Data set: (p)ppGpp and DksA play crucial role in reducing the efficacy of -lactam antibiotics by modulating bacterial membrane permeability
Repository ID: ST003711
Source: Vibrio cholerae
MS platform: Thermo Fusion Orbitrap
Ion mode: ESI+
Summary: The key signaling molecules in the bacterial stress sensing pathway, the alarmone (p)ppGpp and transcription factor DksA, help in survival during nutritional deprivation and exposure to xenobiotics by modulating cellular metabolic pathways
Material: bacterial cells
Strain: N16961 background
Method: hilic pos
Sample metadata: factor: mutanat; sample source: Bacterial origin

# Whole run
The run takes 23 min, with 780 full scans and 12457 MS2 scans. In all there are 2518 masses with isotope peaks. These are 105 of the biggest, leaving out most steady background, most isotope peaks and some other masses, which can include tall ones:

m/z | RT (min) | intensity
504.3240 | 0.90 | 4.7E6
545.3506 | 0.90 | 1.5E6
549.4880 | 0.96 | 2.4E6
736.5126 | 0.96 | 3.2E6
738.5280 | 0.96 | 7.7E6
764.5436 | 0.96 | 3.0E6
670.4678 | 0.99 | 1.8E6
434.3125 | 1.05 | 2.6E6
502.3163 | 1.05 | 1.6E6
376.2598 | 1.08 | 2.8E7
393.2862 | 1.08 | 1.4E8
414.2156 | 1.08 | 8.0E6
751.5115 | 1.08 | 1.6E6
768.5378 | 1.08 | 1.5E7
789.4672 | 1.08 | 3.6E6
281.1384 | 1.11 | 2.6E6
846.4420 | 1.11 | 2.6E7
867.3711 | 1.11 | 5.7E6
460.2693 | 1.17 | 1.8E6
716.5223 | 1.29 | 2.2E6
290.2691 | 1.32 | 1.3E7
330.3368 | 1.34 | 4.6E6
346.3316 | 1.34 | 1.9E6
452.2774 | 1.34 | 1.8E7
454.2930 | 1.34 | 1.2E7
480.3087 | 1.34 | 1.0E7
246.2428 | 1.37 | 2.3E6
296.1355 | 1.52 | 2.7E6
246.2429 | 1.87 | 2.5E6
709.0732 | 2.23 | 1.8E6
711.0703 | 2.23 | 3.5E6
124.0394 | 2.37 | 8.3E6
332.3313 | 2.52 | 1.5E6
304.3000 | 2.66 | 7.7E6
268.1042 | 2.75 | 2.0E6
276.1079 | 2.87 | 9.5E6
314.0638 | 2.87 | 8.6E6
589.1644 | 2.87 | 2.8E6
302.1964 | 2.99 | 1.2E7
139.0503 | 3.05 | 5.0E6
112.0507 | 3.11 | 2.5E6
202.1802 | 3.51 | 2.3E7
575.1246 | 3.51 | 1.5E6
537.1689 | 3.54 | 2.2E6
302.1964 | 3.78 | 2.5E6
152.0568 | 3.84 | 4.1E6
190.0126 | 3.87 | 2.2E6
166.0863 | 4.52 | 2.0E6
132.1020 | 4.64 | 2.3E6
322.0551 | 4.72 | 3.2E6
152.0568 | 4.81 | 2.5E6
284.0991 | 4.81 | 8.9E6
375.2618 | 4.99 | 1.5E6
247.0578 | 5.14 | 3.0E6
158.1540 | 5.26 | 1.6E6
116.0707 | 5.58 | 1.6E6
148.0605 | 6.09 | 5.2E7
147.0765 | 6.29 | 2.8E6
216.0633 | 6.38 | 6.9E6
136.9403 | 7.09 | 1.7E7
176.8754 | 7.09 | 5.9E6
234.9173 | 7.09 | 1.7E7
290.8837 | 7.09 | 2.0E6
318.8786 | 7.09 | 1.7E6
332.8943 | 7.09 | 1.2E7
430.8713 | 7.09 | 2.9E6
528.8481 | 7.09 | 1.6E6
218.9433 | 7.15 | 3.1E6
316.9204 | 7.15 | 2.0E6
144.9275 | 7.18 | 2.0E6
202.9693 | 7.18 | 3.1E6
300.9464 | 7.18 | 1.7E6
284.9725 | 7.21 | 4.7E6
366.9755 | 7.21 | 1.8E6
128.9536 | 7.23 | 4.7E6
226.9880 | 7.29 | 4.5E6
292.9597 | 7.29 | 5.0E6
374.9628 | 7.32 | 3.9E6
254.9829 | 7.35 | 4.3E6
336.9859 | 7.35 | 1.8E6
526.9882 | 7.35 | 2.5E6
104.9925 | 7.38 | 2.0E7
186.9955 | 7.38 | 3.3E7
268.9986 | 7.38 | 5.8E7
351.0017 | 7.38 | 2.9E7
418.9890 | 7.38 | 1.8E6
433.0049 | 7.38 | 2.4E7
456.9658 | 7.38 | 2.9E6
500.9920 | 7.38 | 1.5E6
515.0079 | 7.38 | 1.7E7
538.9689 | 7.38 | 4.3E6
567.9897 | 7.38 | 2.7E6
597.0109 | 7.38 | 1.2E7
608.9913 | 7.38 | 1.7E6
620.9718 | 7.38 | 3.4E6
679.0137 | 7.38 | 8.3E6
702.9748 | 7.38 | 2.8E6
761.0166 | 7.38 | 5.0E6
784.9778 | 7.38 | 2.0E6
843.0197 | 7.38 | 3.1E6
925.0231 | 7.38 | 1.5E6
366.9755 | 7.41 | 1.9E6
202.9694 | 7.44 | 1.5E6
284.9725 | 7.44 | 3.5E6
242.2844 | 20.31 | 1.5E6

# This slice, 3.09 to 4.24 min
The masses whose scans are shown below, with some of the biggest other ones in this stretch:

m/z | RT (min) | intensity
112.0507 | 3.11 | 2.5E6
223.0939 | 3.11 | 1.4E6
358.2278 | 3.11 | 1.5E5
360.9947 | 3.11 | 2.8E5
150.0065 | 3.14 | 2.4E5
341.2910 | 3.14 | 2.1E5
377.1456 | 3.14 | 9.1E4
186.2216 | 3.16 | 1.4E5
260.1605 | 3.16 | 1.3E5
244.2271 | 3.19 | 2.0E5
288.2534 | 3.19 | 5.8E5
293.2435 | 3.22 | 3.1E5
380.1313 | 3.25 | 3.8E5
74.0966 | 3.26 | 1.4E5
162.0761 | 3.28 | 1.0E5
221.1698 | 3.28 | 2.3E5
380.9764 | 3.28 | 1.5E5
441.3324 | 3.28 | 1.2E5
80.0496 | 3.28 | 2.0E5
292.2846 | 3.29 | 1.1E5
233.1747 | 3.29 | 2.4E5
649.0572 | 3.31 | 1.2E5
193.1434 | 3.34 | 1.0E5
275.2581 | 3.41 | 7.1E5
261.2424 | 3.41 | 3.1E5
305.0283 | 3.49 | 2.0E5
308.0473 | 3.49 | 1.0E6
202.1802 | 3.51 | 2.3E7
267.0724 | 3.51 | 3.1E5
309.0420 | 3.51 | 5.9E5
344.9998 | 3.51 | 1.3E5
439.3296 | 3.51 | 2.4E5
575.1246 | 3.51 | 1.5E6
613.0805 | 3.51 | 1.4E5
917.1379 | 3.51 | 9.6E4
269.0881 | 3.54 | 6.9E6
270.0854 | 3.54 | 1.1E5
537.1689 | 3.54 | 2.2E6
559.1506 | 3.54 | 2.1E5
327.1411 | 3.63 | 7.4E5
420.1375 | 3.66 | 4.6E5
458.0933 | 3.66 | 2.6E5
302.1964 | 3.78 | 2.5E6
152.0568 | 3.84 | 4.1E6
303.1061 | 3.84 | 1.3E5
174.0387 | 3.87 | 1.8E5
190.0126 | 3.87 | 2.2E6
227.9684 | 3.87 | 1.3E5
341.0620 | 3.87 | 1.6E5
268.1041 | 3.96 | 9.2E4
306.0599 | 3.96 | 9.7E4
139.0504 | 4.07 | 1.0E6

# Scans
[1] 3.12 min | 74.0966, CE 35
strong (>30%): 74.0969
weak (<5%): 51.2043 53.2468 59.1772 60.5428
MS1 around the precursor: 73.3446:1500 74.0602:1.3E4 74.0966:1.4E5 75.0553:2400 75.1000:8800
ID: Ion formula C4H12N+; adduct and structure open. This scan alone may not settle the call.

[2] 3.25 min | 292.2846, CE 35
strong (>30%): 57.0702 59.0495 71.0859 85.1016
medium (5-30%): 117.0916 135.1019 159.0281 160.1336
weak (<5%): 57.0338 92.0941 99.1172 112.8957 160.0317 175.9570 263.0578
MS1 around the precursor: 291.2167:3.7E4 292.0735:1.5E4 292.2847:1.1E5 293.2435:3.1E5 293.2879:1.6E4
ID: Likely formula C16H34O3 ([M+NH4]+, ion C16H38NO3+). Confidence 0.95.
Peak formulas, by exact mass: 57.0338 C3H5O+; 57.0702 C4H9+; 59.0495 C3H7O+; 71.0859 C5H11+; 85.1016 C6H13+; 117.0916 C6H13O2+; 135.1019 C6H15O3+; 160.1336 C8H18NO2+

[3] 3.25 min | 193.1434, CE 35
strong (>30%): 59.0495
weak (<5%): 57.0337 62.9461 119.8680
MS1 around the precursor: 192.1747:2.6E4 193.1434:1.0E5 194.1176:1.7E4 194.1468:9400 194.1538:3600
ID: Ion formula C9H21O4+; adduct and structure open. Confidence 0.98.
Peak formulas, by exact mass: 57.0337 C3H5O+; 59.0495 C3H7O+

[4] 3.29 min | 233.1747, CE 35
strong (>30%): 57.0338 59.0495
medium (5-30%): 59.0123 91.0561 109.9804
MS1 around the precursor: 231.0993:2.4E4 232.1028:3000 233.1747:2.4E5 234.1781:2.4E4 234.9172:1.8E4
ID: Ion formula C12H25O4+; adduct and structure open. Confidence 0.97.
Peak formulas, by exact mass: 57.0338 C3H5O+; 59.0123 C2H3O2+; 59.0495 C3H7O+
Candidates, with the chance of each: CC=COC(C)COCC(C)OCC(C)O as [M+H]+ (in silico): 7%; CC=COCC(C)OCC(C)OCC(C)O as [M+H]+: 5%; Tetrapropylene glycol, CC(O)COC(C)COC(C)COC(C)CO as [M+H-H2O]+: 4%; 3-[3-(3-prop-2-enoxypropoxy)propoxy]propan-1-ol, C=CCOCCCOCCCOCCCO as [M+H]+: 3%; something else: 81%

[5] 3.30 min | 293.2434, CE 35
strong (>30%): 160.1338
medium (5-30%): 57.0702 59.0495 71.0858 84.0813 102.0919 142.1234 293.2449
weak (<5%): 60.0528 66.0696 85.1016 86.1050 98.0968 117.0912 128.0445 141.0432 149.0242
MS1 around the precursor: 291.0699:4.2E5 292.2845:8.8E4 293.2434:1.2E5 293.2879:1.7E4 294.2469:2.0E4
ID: Level 3: C14H32N2O4 | [M+H]+ | Edetol or isomer | CC(O)CN(CCN(CC(C)O)CC(C)O)CC(C)O. Compound class: Organic nitrogen compounds > Organonitrogen compounds.
Peak formulas, by exact mass: 59.0495 C3H7O+; 84.0813 C5H10N+; 102.0919 C5H12NO+; 142.1234 C8H16NO+; 160.1338 C8H18NO2+; 293.2449 precursor

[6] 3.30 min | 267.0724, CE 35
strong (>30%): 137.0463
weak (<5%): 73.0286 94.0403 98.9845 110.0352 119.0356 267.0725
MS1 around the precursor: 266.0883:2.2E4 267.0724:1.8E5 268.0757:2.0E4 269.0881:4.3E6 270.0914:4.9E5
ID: Likely formula C10H10N4O5 ([M+H]+, ion C10H11N4O5+). Confidence 0.97.
Peak formulas, by exact mass: 137.0463 C5H5N4O+; 267.0725 precursor
Candidates for C10H10N4O5 [M+H]+, with the chance of each: O=CC(CO)OC(C=O)n1cnc2c(=O)[nH]cnc21: 15%; something else: 85%

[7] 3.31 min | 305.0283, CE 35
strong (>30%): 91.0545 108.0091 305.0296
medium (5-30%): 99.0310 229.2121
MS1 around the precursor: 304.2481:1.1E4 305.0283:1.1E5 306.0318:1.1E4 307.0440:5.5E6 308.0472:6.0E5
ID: Elutes with scan 6, and the two masses fit one molecule, C10H10N4O5, as [M+H]+ there and [M+K]+ here. So this ion is probably C10H10KN4O5+.
Peak formulas, by exact mass: 91.0545 C7H7+; 305.0296 precursor

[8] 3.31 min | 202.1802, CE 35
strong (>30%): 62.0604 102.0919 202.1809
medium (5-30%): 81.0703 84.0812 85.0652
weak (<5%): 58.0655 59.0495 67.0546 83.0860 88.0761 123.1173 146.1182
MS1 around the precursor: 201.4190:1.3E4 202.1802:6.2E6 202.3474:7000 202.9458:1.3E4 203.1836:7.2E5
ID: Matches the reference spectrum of 4-Hydroxy-1-(2-hydroxyethyl)-2,2,6,6-tetramethylpiperidine. Formula C11H23NO2, ion [M+H]+, structure CC1(C)CC(O)CC(C)(C)N1CCO.
Peak formulas, by exact mass: 62.0604 C2H8NO+; 67.0546 C5H7+; 81.0703 C6H9+; 83.0860 C6H11+; 84.0812 C5H10N+ tetrahydropyridinium (piperidine type); 85.0652 C5H9O+; 88.0761 C4H10NO+; 102.0919 C5H12NO+; 123.1173 C9H15+; 202.1809 precursor

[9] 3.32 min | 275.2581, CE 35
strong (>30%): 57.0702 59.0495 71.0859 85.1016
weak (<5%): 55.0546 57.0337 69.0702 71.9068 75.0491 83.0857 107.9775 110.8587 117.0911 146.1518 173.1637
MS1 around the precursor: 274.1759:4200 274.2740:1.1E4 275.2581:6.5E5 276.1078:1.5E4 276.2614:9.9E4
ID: Likely formula C16H34O3 ([M+H]+, ion C16H35O3+). Confidence 0.99.
Peak formulas, by exact mass: 57.0702 C4H9+; 59.0495 C3H7O+; 71.0859 C5H11+; 85.1016 C6H13+; 117.0911 C6H13O2+
Candidates for C16H34O3 [M+H]+, with the chance of each: 1-(1-decoxypropan-2-yloxy)propan-2-ol, CCCCCCCCCCOCC(C)OCC(C)O: 11%; CC(C)CCCC(C)CCOCC(C)OCC(C)O (in silico): 8%; something else: 81%

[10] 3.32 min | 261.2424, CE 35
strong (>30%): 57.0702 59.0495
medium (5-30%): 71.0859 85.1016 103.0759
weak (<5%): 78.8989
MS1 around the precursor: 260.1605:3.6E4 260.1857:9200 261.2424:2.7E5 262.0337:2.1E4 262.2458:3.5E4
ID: Likely formula C15H32O3 ([M+H]+, ion C15H33O3+). Confidence 0.97. Class: Organooxygen compounds.
Peak formulas, by exact mass: 57.0702 C4H9+; 59.0495 C3H7O+; 71.0859 C5H11+; 85.1016 C6H13+; 103.0759 C5H11O2+
Candidates for C15H32O3 [M+H]+, with the chance of each: 1-[2-(2-methoxyethoxy)ethoxy]decane, CCCCCCCCCCOCCOCCOC: 45%; something else: 55%

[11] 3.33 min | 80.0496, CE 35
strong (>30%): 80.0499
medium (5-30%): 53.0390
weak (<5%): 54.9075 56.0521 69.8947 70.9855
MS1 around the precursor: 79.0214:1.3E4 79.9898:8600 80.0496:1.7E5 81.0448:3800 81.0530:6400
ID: Ion formula C5H6N+; adduct and structure open. Confidence 0.99.
Peak formulas, by exact mass: 53.0390 C4H5+ (loss of HCN); 80.0499 precursor

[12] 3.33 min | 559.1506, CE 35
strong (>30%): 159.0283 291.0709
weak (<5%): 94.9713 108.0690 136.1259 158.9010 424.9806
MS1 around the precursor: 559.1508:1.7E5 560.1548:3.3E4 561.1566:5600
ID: Ion formula C20H24N8NaO10+; adduct and structure open. Another ion of the same compound would help confirm this. Confidence 0.91.
Peak formulas, by exact mass: 159.0283 C5H4N4NaO+

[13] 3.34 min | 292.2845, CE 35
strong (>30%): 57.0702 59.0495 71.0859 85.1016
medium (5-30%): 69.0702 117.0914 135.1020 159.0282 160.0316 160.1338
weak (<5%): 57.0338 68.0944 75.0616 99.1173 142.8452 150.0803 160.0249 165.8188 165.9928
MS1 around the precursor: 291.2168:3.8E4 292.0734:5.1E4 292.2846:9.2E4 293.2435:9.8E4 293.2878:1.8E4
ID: Likely formula C16H34O3 ([M+NH4]+, ion C16H38NO3+). Confidence 0.94.
Peak formulas, by exact mass: 57.0702 C4H9+; 59.0495 C3H7O+; 69.0702 C5H9+; 71.0859 C5H11+; 85.1016 C6H13+; 117.0914 C6H13O2+; 135.1020 C6H15O3+; 160.1338 C8H18NO2+

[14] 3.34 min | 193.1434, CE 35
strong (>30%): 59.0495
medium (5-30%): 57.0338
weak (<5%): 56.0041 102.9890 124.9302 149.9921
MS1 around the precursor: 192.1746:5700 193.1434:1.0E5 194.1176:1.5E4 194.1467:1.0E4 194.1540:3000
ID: Ion formula C9H21O4+; adduct and structure open. Confidence 0.93.
Peak formulas, by exact mass: 57.0338 C3H5O+; 59.0495 C3H7O+
Candidates for C9H20O4 [M+H]+, with the chance of each: 2-[2-(2-hydroxypropoxy)propoxy]propan-1-ol, CC(O)COC(C)COC(C)CO: 26%; 3-[3-(3-hydroxypropoxy)propoxy]propan-1-ol, OCCCOCCCOCCCO: 11%; CC(CO)OCCCOCCCO (in silico): 3%; something else: 60%

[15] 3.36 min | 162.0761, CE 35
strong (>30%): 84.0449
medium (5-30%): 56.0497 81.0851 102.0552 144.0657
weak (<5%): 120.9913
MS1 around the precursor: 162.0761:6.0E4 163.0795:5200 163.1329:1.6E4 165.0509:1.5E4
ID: Ion formula C6H12NO4+; adduct and structure open. Confidence 1.00. Class: Carboxylic acids and derivatives.
Peak formulas, by exact mass: 56.0497 C3H6N+; 84.0449 C4H6NO+ (loss of C2H6O3); 102.0552 C4H8NO2+ (loss of C2H4O2); 144.0657 C6H10NO3+ (loss of H2O)

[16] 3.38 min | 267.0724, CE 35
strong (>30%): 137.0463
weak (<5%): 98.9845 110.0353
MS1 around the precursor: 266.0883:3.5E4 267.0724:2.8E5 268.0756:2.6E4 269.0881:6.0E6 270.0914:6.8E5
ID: Likely formula C10H10N4O5 ([M+H]+, ion C10H11N4O5+). Confidence 0.97.
Peak formulas, by exact mass: 137.0463 C5H5N4O+
Candidates for C10H10N4O5 [M+H]+, with the chance of each: O=CC(CO)OC(C=O)n1cnc2c(=O)[nH]cnc21: 15%; something else: 85%

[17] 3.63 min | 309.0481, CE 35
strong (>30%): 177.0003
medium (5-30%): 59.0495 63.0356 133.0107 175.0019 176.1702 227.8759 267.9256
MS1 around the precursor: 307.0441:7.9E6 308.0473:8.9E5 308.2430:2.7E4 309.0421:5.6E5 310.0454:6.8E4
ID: Formula candidates: C12H13N4O2S2+ 0.08. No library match. The spectrum may be mixed.

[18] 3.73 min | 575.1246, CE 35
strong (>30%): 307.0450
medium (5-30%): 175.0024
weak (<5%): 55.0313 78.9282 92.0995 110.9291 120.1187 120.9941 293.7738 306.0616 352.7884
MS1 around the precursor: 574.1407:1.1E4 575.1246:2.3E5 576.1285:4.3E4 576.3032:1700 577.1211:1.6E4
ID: This mass peaks at the same time as that of scan 12, and the two masses fit one molecule, C20H24N8O10, as [M+Na]+ there and [M+K]+ here. The ion is then C20H24KN8O10+.

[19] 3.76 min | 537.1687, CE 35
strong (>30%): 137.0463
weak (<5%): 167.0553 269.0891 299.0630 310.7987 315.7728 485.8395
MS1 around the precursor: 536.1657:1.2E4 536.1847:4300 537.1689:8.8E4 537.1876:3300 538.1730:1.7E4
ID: This mass peaks at the same time as that of scan 12, and the two masses fit one molecule, C20H24N8O10, as [M+Na]+ there and [M+H]+ here. The ion is then C20H25N8O10+.
Peak formulas, by exact mass: 137.0463 C5H5N4O+; 269.0891 C10H13N4O5+

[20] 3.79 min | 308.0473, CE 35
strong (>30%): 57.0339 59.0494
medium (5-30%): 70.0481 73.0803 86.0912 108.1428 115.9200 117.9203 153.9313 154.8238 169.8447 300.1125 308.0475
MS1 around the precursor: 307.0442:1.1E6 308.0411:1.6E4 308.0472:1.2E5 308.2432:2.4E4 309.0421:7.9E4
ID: Best ion formula, uncertain: C10H12KN4O5+. What was isolated is the M+1 isotope of that ion.

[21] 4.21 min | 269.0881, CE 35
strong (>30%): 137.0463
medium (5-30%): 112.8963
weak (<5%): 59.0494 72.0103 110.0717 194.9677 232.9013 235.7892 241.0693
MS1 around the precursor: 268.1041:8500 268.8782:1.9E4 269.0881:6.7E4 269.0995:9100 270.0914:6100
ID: Tentatively Inosine, O=c1nc[nH]c2c1ncn2C1OC(CO)C(O)C1O (C10H12N4O5, [M+H]+). Confidence 0.60. Class: Purine nucleosides.
Peak formulas, by exact mass: 110.0717 C5H8N3+; 137.0463 C5H5N4O+
Candidates for C10H12N4O5 [M+H]+, with the chance of each: Inosine, O=c1nc[nH]c2c1ncn2C1OC(CO)C(O)C1O: 60%; Allopurinol riboside, OCC1OC(n2ncc3c(O)ncnc32)C(O)C1O: 8%; something else: 32%

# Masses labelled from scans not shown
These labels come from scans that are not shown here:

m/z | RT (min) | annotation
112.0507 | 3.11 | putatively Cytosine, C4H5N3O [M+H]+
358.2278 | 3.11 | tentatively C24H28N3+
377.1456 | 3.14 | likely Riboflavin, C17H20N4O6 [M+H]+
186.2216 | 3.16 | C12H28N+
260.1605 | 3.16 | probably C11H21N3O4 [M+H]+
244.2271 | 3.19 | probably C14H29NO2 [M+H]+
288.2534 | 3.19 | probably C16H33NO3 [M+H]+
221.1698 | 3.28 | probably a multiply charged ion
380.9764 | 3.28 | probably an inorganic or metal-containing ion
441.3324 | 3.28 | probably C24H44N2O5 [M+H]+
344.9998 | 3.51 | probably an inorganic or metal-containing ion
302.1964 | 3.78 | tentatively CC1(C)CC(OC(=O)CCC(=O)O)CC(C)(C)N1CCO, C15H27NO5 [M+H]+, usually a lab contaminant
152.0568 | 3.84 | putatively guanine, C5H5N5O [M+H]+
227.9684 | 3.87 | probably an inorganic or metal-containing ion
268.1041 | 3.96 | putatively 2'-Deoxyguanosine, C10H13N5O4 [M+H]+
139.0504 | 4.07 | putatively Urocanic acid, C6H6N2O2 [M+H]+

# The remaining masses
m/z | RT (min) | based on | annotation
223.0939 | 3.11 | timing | probably [2M+H]+ of the molecule that gives 112.0507 (putatively Cytosine)
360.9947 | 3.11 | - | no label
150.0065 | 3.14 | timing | probably [M+K]+ of the molecule that gives 112.0507 (putatively Cytosine)
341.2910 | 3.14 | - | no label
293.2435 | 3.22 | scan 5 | tentatively Edetol or an isomer, C14H32N2O4 [M+H]+, usually a lab contaminant
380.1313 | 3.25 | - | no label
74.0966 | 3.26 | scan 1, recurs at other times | probably C4H12N+ (perhaps background, or a peak's tail)
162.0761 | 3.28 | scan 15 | C6H12NO4+
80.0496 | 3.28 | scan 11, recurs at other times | C5H6N+ (perhaps background, or a peak's tail)
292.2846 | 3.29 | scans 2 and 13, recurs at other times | probably C16H34O3 [M+NH4]+ (perhaps background, or a peak's tail)
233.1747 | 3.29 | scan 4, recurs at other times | C12H25O4+ (perhaps background, or a peak's tail)
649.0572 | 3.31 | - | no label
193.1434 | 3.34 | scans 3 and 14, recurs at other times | C9H21O4+ (perhaps background, or a peak's tail)
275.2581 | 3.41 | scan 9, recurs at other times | probably C16H34O3 [M+H]+ (perhaps background, or a peak's tail)
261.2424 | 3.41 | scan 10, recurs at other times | probably C15H32O3 [M+H]+ (perhaps background, or a peak's tail)
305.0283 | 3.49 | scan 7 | probably C10H10N4O5 [M+K]+
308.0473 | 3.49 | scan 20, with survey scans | probably an isotope peak of 307.0440
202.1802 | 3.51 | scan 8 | putatively 4-Hydroxy-1-(2-hydroxyethyl)-2,2,6,6-tetramethylpiperidine, C11H23NO2 [M+H]+, usually a lab contaminant
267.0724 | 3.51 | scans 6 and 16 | probably C10H10N4O5 [M+H]+
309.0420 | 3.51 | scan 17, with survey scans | probably an isotope peak of 307.0440
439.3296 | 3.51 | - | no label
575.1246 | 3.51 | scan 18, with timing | probably [2M+K]+ of the molecule that gives 269.0881 (tentatively Inosine)
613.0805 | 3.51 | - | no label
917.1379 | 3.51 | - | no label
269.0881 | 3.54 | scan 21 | tentatively Inosine, C10H12N4O5 [M+H]+
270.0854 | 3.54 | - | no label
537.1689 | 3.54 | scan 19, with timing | probably [2M+H]+ of the molecule that gives 269.0881 (tentatively Inosine)
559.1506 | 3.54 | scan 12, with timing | probably [2M+Na]+ of the molecule that gives 269.0881 (tentatively Inosine)
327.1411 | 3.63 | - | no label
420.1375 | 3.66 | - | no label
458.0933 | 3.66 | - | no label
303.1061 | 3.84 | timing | probably [2M+H]+ of the molecule that gives 152.0568 (putatively guanine)
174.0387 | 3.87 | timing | probably [M+Na]+ of the molecule that gives 152.0568 (putatively guanine)
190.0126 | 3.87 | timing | probably [M+K]+ of the molecule that gives 152.0568 (putatively guanine)
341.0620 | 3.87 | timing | probably [2M+K]+ of the molecule that gives 152.0568 (putatively guanine)
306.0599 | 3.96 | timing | probably [M+K]+ of the molecule that gives 268.1041 (putatively 2'-Deoxyguanosine)

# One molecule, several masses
- At 3.11 min, 3 masses probably come from one molecule, putatively Cytosine (C4H5N3O): 112.0507 [M+H]+, 150.0065 [M+K]+ and 223.0939 [2M+H]+.
- At 3.54 min, 4 masses probably come from one molecule, tentatively Inosine (C10H12N4O5): 269.0881 [M+H]+, 537.1689 [2M+H]+, 559.1506 [2M+Na]+ and 575.1246 [2M+K]+.
- At 3.84 min, 5 masses probably come from one molecule, putatively guanine (C5H5N5O): 152.0568 [M+H]+, 174.0387 [M+Na]+, 190.0126 [M+K]+, 303.1061 [2M+H]+ and 341.0620 [2M+K]+.
- At 3.96 min, 2 masses probably come from one molecule, putatively 2'-Deoxyguanosine (C10H13N5O4): 268.1041 [M+H]+ and 306.0599 [M+K]+.